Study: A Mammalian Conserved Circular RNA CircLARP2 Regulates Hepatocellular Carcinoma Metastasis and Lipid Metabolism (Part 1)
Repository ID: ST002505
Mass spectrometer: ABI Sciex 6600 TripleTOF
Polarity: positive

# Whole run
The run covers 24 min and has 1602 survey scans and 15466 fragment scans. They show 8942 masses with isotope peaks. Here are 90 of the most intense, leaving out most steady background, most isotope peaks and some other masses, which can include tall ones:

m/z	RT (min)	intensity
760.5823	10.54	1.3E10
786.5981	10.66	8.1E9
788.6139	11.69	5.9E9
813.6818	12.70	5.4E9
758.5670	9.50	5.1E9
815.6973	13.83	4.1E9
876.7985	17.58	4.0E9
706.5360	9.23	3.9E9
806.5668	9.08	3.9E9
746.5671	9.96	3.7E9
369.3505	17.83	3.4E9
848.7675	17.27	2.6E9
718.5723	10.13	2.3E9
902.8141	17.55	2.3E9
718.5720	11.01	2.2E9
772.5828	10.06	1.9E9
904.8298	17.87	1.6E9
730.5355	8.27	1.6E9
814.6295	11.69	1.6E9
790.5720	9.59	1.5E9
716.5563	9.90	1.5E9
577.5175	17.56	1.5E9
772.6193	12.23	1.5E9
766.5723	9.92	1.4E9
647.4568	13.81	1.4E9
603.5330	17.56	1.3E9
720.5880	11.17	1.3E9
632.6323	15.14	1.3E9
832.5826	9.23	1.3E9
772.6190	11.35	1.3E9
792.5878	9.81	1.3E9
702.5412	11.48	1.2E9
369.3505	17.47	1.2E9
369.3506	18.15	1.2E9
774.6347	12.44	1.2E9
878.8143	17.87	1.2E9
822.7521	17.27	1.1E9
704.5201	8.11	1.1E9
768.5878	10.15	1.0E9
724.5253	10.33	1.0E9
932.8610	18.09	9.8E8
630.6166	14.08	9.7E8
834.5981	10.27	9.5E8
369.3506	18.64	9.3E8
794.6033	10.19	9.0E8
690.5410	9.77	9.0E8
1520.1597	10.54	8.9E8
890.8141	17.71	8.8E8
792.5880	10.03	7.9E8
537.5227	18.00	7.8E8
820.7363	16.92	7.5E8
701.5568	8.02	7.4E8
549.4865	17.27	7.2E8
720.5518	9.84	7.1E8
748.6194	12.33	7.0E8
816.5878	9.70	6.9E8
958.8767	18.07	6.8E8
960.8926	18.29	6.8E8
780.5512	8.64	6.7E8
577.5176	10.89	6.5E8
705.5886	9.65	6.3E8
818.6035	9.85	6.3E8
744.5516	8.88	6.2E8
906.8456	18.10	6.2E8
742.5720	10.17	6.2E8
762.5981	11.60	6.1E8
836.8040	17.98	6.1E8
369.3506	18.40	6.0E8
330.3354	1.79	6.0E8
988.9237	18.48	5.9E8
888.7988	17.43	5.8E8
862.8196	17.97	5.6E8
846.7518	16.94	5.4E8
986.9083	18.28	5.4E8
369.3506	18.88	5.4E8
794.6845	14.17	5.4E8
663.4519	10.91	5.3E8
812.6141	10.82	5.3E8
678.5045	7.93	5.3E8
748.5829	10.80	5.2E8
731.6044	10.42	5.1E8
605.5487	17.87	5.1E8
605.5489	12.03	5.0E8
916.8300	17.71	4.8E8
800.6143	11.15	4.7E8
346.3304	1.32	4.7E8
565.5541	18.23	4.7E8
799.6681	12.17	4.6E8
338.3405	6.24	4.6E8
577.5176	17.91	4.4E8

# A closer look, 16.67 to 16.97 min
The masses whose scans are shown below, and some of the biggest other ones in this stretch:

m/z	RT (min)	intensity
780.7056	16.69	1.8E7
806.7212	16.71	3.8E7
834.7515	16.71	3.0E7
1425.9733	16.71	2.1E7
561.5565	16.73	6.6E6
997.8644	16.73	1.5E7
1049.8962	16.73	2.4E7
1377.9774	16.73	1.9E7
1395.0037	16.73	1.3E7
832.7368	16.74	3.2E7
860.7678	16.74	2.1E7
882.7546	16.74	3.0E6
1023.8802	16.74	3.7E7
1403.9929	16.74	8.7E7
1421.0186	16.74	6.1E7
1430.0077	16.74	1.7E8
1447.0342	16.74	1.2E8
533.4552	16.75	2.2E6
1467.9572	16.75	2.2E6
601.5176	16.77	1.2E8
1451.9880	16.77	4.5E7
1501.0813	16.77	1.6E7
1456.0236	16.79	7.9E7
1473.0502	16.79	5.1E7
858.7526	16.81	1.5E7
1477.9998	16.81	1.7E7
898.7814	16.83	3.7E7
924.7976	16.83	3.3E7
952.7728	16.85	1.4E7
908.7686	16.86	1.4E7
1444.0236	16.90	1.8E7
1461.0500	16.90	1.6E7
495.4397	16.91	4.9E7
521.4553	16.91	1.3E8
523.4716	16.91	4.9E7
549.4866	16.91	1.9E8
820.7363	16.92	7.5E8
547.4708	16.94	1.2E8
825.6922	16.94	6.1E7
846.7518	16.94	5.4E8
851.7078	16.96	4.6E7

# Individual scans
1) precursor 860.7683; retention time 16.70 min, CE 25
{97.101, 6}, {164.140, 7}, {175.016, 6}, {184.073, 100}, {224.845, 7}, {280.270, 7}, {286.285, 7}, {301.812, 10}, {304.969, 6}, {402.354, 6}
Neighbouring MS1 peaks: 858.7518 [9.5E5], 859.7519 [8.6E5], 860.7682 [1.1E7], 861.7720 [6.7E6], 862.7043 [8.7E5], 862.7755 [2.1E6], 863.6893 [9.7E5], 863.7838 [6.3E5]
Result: Small ions: 164.140 C6H18N3O2+, 97.101 C7H13+. No confident formula. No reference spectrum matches.

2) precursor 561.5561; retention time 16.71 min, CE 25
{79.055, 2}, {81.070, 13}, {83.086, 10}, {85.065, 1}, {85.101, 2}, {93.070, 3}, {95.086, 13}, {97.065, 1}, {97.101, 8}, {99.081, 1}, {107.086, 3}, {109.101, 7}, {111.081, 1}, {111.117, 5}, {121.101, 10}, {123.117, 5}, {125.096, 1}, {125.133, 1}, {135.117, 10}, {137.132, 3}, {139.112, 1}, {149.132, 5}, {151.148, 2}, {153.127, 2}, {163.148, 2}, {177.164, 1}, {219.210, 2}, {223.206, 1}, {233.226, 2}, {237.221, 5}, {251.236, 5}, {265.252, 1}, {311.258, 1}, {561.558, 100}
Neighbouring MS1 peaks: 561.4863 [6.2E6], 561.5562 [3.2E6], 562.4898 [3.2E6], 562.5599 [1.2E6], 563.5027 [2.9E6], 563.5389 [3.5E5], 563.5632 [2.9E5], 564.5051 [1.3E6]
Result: Small ions: 135.117 C10H15+, 121.101 C9H13+, 95.086 C7H11+, 83.086 C6H11+, 81.070 C6H9+. Formula candidates: C36H74NaO2+, score 0.09. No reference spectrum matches. The spectrum may be mixed.

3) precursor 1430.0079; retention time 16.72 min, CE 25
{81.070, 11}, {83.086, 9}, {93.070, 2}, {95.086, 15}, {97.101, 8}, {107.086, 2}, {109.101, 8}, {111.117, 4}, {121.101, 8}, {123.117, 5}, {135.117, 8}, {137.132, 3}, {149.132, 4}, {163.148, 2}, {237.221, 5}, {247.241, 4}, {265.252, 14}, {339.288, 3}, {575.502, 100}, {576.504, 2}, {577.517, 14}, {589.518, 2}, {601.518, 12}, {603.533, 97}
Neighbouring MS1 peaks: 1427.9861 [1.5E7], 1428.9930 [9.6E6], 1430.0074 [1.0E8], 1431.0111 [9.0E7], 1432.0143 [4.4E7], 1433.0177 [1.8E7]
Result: Composition C79H147O17P2+; not identified further. Much of the strong signal is not assigned to this ion.

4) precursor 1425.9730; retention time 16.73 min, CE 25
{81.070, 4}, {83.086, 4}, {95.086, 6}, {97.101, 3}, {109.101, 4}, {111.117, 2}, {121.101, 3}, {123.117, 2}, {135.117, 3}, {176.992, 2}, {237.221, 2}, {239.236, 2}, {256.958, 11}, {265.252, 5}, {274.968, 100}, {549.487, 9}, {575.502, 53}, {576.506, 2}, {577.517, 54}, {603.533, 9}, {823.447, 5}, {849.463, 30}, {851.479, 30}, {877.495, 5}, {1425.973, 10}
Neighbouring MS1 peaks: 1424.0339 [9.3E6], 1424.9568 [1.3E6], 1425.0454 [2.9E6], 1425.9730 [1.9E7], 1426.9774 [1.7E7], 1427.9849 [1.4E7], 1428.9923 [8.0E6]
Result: Tentatively the lipid CL 68:3 (C77H144O17P2, [M+Na]+). Much of the strong signal is not assigned to this ion.

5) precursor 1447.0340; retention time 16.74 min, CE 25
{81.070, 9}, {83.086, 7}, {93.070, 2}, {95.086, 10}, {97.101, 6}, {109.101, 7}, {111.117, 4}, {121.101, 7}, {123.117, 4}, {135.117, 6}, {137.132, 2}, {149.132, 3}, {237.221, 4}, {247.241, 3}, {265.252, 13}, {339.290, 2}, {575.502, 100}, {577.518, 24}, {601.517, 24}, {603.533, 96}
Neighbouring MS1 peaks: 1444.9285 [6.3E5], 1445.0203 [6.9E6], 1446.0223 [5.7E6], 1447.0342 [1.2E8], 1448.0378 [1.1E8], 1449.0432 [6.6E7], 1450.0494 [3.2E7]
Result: Comes out with scan 3, and together they fit one molecule, C79H146O17P2, as [M+H]+ there and [M+NH4]+ here. So this ion is probably C79H150NO17P2+.

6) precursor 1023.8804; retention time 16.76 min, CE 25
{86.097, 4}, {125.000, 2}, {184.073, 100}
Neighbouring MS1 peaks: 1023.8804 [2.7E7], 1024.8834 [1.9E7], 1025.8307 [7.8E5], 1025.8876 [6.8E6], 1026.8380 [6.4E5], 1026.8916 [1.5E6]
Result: Tentatively CCCCCCCCC=CCCCCCC(=O)NC(COP(=O)([O-])OCC[N+](C)(C)C)C(C=CCCCCCCCCCCC)OC(=O)CCCCCCCCCCCCCCCCCCCCCCC or a related isomer (C61H119N2O7P, [M+H]+). Estimated probability 0.51.

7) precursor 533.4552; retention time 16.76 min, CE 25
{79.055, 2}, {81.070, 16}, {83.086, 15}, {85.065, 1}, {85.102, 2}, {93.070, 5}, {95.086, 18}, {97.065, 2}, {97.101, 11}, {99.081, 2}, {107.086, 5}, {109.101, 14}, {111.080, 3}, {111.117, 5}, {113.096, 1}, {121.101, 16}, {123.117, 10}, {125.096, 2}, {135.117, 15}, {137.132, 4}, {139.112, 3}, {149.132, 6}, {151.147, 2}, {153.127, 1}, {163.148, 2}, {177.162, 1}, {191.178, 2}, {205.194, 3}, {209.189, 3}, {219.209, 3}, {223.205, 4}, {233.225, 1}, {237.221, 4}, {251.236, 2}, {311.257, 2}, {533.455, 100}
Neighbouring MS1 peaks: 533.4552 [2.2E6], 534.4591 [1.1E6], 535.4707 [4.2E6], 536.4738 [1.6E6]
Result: Tentative composition C34H61O4+. Estimated probability 0.74.

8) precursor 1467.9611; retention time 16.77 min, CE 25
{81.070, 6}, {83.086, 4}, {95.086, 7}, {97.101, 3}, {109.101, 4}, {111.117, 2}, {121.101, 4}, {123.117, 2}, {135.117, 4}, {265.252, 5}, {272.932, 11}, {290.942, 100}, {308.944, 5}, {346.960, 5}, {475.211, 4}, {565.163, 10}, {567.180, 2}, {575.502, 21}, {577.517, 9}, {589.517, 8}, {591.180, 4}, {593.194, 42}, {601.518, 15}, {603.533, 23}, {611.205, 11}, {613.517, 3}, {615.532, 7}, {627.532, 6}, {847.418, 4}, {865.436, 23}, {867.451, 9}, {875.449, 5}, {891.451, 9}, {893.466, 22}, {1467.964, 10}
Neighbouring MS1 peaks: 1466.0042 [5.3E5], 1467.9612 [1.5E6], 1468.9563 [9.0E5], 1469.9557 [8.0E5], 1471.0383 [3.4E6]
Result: Composition C79H146KO17P2+; not identified further. Another ion of the same compound would help confirm this. Much of the strong signal is not assigned to this ion.

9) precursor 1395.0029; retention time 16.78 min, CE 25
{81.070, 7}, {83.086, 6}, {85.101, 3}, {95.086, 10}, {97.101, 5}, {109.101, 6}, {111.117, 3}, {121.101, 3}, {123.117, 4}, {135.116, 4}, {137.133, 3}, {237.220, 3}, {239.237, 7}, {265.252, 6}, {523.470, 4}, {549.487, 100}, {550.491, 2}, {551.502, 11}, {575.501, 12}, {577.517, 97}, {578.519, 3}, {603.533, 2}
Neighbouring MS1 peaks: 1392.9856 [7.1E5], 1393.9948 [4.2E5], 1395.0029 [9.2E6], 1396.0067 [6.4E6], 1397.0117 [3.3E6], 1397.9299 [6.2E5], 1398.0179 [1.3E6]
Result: Tentative composition C75H146NO17P2+. Much of the strong signal is not assigned to this ion.

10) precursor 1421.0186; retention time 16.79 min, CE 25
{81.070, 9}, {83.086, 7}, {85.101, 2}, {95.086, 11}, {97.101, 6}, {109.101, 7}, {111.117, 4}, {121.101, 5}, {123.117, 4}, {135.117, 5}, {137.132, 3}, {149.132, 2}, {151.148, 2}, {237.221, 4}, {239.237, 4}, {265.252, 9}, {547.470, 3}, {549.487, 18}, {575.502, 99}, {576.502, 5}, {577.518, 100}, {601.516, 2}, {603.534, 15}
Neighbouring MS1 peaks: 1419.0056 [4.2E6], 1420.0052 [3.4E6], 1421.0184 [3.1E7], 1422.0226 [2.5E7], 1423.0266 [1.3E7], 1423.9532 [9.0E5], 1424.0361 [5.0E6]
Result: Comes out with scan 4, and together they fit one molecule, C77H144O17P2, as [M+Na]+ there and [M+NH4]+ here. That would make the ion C77H148NO17P2+.

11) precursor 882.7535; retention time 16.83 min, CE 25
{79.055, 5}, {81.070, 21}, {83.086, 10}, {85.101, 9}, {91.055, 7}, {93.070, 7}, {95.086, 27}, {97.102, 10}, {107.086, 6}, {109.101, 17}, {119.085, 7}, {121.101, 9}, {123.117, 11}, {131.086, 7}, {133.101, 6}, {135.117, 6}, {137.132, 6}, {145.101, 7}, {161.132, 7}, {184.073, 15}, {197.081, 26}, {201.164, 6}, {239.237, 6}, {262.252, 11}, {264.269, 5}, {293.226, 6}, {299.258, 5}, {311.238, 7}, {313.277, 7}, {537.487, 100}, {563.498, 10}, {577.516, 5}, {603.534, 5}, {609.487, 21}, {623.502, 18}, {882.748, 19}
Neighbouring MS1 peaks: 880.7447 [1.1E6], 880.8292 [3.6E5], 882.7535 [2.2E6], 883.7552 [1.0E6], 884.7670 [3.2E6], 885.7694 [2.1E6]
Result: Tentative composition C56H100NO6+.

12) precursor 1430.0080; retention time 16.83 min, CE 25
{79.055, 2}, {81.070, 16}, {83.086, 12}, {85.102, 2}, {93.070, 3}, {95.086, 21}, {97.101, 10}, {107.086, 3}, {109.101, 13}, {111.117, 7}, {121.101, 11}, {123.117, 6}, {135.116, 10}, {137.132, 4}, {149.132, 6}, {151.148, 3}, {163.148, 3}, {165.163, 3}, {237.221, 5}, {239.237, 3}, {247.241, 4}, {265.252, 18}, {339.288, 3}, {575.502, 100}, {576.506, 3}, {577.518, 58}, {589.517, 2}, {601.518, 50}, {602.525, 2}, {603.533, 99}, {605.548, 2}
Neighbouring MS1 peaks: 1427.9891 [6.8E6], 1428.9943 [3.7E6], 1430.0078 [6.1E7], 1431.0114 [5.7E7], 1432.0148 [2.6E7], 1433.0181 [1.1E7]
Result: Composition C79H147O17P2+; not identified further. Much of the strong signal is not assigned to this ion.

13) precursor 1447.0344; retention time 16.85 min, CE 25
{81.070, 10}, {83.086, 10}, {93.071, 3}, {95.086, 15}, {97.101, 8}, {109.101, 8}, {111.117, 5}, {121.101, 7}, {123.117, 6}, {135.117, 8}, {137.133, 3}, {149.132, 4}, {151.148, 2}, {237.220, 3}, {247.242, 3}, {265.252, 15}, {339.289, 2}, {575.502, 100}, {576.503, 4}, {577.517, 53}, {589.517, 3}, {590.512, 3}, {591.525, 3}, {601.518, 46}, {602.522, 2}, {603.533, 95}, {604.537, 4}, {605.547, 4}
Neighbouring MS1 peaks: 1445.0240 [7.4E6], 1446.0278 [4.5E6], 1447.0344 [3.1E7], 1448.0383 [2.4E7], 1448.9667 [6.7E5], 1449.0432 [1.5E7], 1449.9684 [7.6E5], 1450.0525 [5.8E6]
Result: Elutes with scan 3, and together they fit one molecule, C79H146O17P2, as [M+H]+ there and [M+NH4]+ here. The ion is then C79H150NO17P2+.

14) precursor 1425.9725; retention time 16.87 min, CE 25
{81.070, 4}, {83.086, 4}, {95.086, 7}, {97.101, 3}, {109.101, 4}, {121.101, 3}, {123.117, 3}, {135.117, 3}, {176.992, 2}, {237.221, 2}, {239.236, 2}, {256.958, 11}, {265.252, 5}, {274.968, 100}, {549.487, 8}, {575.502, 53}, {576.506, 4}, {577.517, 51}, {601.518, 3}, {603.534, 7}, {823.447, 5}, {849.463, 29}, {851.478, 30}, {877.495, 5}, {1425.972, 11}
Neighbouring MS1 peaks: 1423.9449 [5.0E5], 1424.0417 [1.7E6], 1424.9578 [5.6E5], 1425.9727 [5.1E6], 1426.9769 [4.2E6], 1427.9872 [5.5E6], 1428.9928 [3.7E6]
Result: Tentatively the lipid CL 68:3 (C77H144O17P2, [M+Na]+). Much of the strong signal is not assigned to this ion.

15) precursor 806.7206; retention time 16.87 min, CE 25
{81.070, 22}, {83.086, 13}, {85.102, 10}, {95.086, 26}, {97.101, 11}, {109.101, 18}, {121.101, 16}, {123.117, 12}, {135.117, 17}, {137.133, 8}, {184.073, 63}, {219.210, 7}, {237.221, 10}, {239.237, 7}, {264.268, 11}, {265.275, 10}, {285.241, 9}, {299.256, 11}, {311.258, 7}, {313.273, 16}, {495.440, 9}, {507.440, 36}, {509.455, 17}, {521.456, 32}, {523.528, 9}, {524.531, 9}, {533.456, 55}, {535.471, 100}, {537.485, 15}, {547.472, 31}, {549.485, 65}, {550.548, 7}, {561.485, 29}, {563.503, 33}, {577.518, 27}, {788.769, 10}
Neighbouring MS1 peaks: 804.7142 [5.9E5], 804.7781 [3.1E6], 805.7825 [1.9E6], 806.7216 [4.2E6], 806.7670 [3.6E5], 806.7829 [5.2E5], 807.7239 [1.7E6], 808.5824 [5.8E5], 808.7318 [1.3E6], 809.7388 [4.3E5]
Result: triacylglycerol; TG 47:2; C50H92O6; [M+NH4]+. Sum composition; the individual chains are not resolved.

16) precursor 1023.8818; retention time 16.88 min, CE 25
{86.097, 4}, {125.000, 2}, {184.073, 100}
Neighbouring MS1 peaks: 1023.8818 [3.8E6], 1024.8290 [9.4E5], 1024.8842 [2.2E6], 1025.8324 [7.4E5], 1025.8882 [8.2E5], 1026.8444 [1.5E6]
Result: Tentatively CCCCCCCCC=CCCCCCC(=O)NC(COP(=O)([O-])OCC[N+](C)(C)C)C(C=CCCCCCCCCCCC)OC(=O)CCCCCCCCCCCCCCCCCCCCCCC or a related isomer (C61H119N2O7P, [M+H]+). Estimated probability 0.51.

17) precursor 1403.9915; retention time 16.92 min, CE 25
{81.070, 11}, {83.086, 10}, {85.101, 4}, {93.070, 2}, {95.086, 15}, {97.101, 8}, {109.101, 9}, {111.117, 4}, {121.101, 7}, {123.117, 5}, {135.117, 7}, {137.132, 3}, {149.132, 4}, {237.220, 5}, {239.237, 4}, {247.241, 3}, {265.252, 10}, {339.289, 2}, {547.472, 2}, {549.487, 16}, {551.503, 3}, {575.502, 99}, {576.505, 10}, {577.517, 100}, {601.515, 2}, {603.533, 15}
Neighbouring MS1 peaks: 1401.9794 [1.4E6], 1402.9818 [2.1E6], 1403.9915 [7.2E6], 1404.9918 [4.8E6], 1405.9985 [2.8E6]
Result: Comes out with scan 4, and the two masses fit one molecule, C77H144O17P2, as [M+Na]+ there and [M+H]+ here. So this ion is probably C77H145O17P2+.

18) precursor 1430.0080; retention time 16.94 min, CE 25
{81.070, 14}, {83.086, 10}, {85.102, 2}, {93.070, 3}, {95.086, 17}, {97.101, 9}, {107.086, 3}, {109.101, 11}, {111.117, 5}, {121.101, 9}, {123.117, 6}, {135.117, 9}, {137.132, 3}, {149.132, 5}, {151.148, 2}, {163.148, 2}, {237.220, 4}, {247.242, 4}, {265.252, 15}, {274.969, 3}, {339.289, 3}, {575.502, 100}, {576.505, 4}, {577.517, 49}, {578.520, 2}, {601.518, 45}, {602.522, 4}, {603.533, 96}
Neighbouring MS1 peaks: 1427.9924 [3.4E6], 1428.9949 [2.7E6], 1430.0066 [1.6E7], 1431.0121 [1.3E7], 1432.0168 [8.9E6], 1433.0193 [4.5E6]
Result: Composition C79H147O17P2+; not identified further. Much of the strong signal is not assigned to this ion.

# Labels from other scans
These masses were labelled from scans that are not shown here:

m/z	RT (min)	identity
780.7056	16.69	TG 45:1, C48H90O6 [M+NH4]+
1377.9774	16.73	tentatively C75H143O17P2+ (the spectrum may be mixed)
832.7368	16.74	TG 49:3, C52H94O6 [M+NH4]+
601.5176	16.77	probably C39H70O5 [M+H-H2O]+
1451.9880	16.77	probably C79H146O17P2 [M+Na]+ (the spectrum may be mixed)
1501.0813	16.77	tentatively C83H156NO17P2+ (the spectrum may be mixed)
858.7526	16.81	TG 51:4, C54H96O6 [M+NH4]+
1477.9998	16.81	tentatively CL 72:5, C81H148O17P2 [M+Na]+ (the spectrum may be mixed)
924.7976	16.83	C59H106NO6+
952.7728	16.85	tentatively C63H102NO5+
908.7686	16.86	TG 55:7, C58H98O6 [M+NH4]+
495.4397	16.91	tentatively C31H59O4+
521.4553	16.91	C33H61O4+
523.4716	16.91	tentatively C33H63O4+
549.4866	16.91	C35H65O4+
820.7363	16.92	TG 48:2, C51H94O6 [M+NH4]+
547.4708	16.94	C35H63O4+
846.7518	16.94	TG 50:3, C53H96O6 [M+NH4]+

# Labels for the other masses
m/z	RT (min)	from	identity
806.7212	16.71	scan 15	TG 47:2, C50H92O6 [M+NH4]+
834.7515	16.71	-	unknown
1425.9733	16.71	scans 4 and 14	tentatively CL 68:3, C77H144O17P2 [M+Na]+ (the spectrum may be mixed)
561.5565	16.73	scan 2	unknown
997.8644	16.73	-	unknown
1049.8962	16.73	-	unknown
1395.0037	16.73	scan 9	tentatively C75H146NO17P2+ (the spectrum may be mixed)
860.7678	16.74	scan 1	unknown
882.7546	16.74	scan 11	tentatively C56H100NO6+
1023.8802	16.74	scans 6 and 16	tentatively CCCCCCCCC=CCCCCCC(=O)NC(COP(=O)([O-])OCC[N+](C)(C)C)C(C=CCCCCCCCCCCC)OC(=O)CCCCCCCCCCCCCCCCCCCCCCC or an isomer, C61H119N2O7P [M+H]+
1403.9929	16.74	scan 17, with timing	probably [M+H]+ of the molecule that gives 1425.9733 (tentatively CL 68:3)
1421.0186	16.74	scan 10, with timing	probably [M+NH4]+ of the molecule that gives 1425.9733 (tentatively CL 68:3)
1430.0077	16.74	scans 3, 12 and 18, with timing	probably [M+H]+ of the molecule that gives 1451.9880 (C79H146O17P2)
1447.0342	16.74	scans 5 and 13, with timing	probably [M+NH4]+ of the molecule that gives 1451.9880 (C79H146O17P2)
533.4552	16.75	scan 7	tentatively C34H61O4+
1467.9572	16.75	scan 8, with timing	probably [M+K]+ of the molecule that gives 1451.9880 (C79H146O17P2)
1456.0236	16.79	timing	probably [M+H]+ of the molecule that gives 1477.9998 (tentatively CL 72:5)
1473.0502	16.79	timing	probably [M+NH4]+ of the molecule that gives 1477.9998 (tentatively CL 72:5)
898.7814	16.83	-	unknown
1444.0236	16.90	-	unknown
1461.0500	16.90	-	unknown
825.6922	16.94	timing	probably [M+Na]+ of the molecule that gives 820.7363 (TG 48:2)
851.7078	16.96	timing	probably [M+Na]+ of the molecule that gives 846.7518 (TG 50:3)

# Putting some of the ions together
- At 16.71 min, 3 masses probably come from one molecule, tentatively CL 68:3 (C77H144O17P2): 1425.9733 [M+Na]+, 1403.9929 [M+H]+ and 1421.0186 [M+NH4]+.
- At 16.77 min, 4 masses probably come from one molecule, C79H146O17P2: 1451.9880 [M+Na]+, 1430.0077 [M+H]+, 1447.0342 [M+NH4]+ and 1467.9572 [M+K]+.
- At 16.81 min, 3 masses probably come from one molecule, tentatively CL 72:5 (C81H148O17P2): 1477.9998 [M+Na]+, 1456.0236 [M+H]+ and 1473.0502 [M+NH4]+.
- At 16.92 min, 2 masses probably come from one molecule, TG 48:2 (C51H94O6): 820.7363 [M+NH4]+ and 825.6922 [M+Na]+.
- At 16.94 min, 2 masses probably come from one molecule, TG 50:3 (C53H96O6): 846.7518 [M+NH4]+ and 851.7078 [M+Na]+.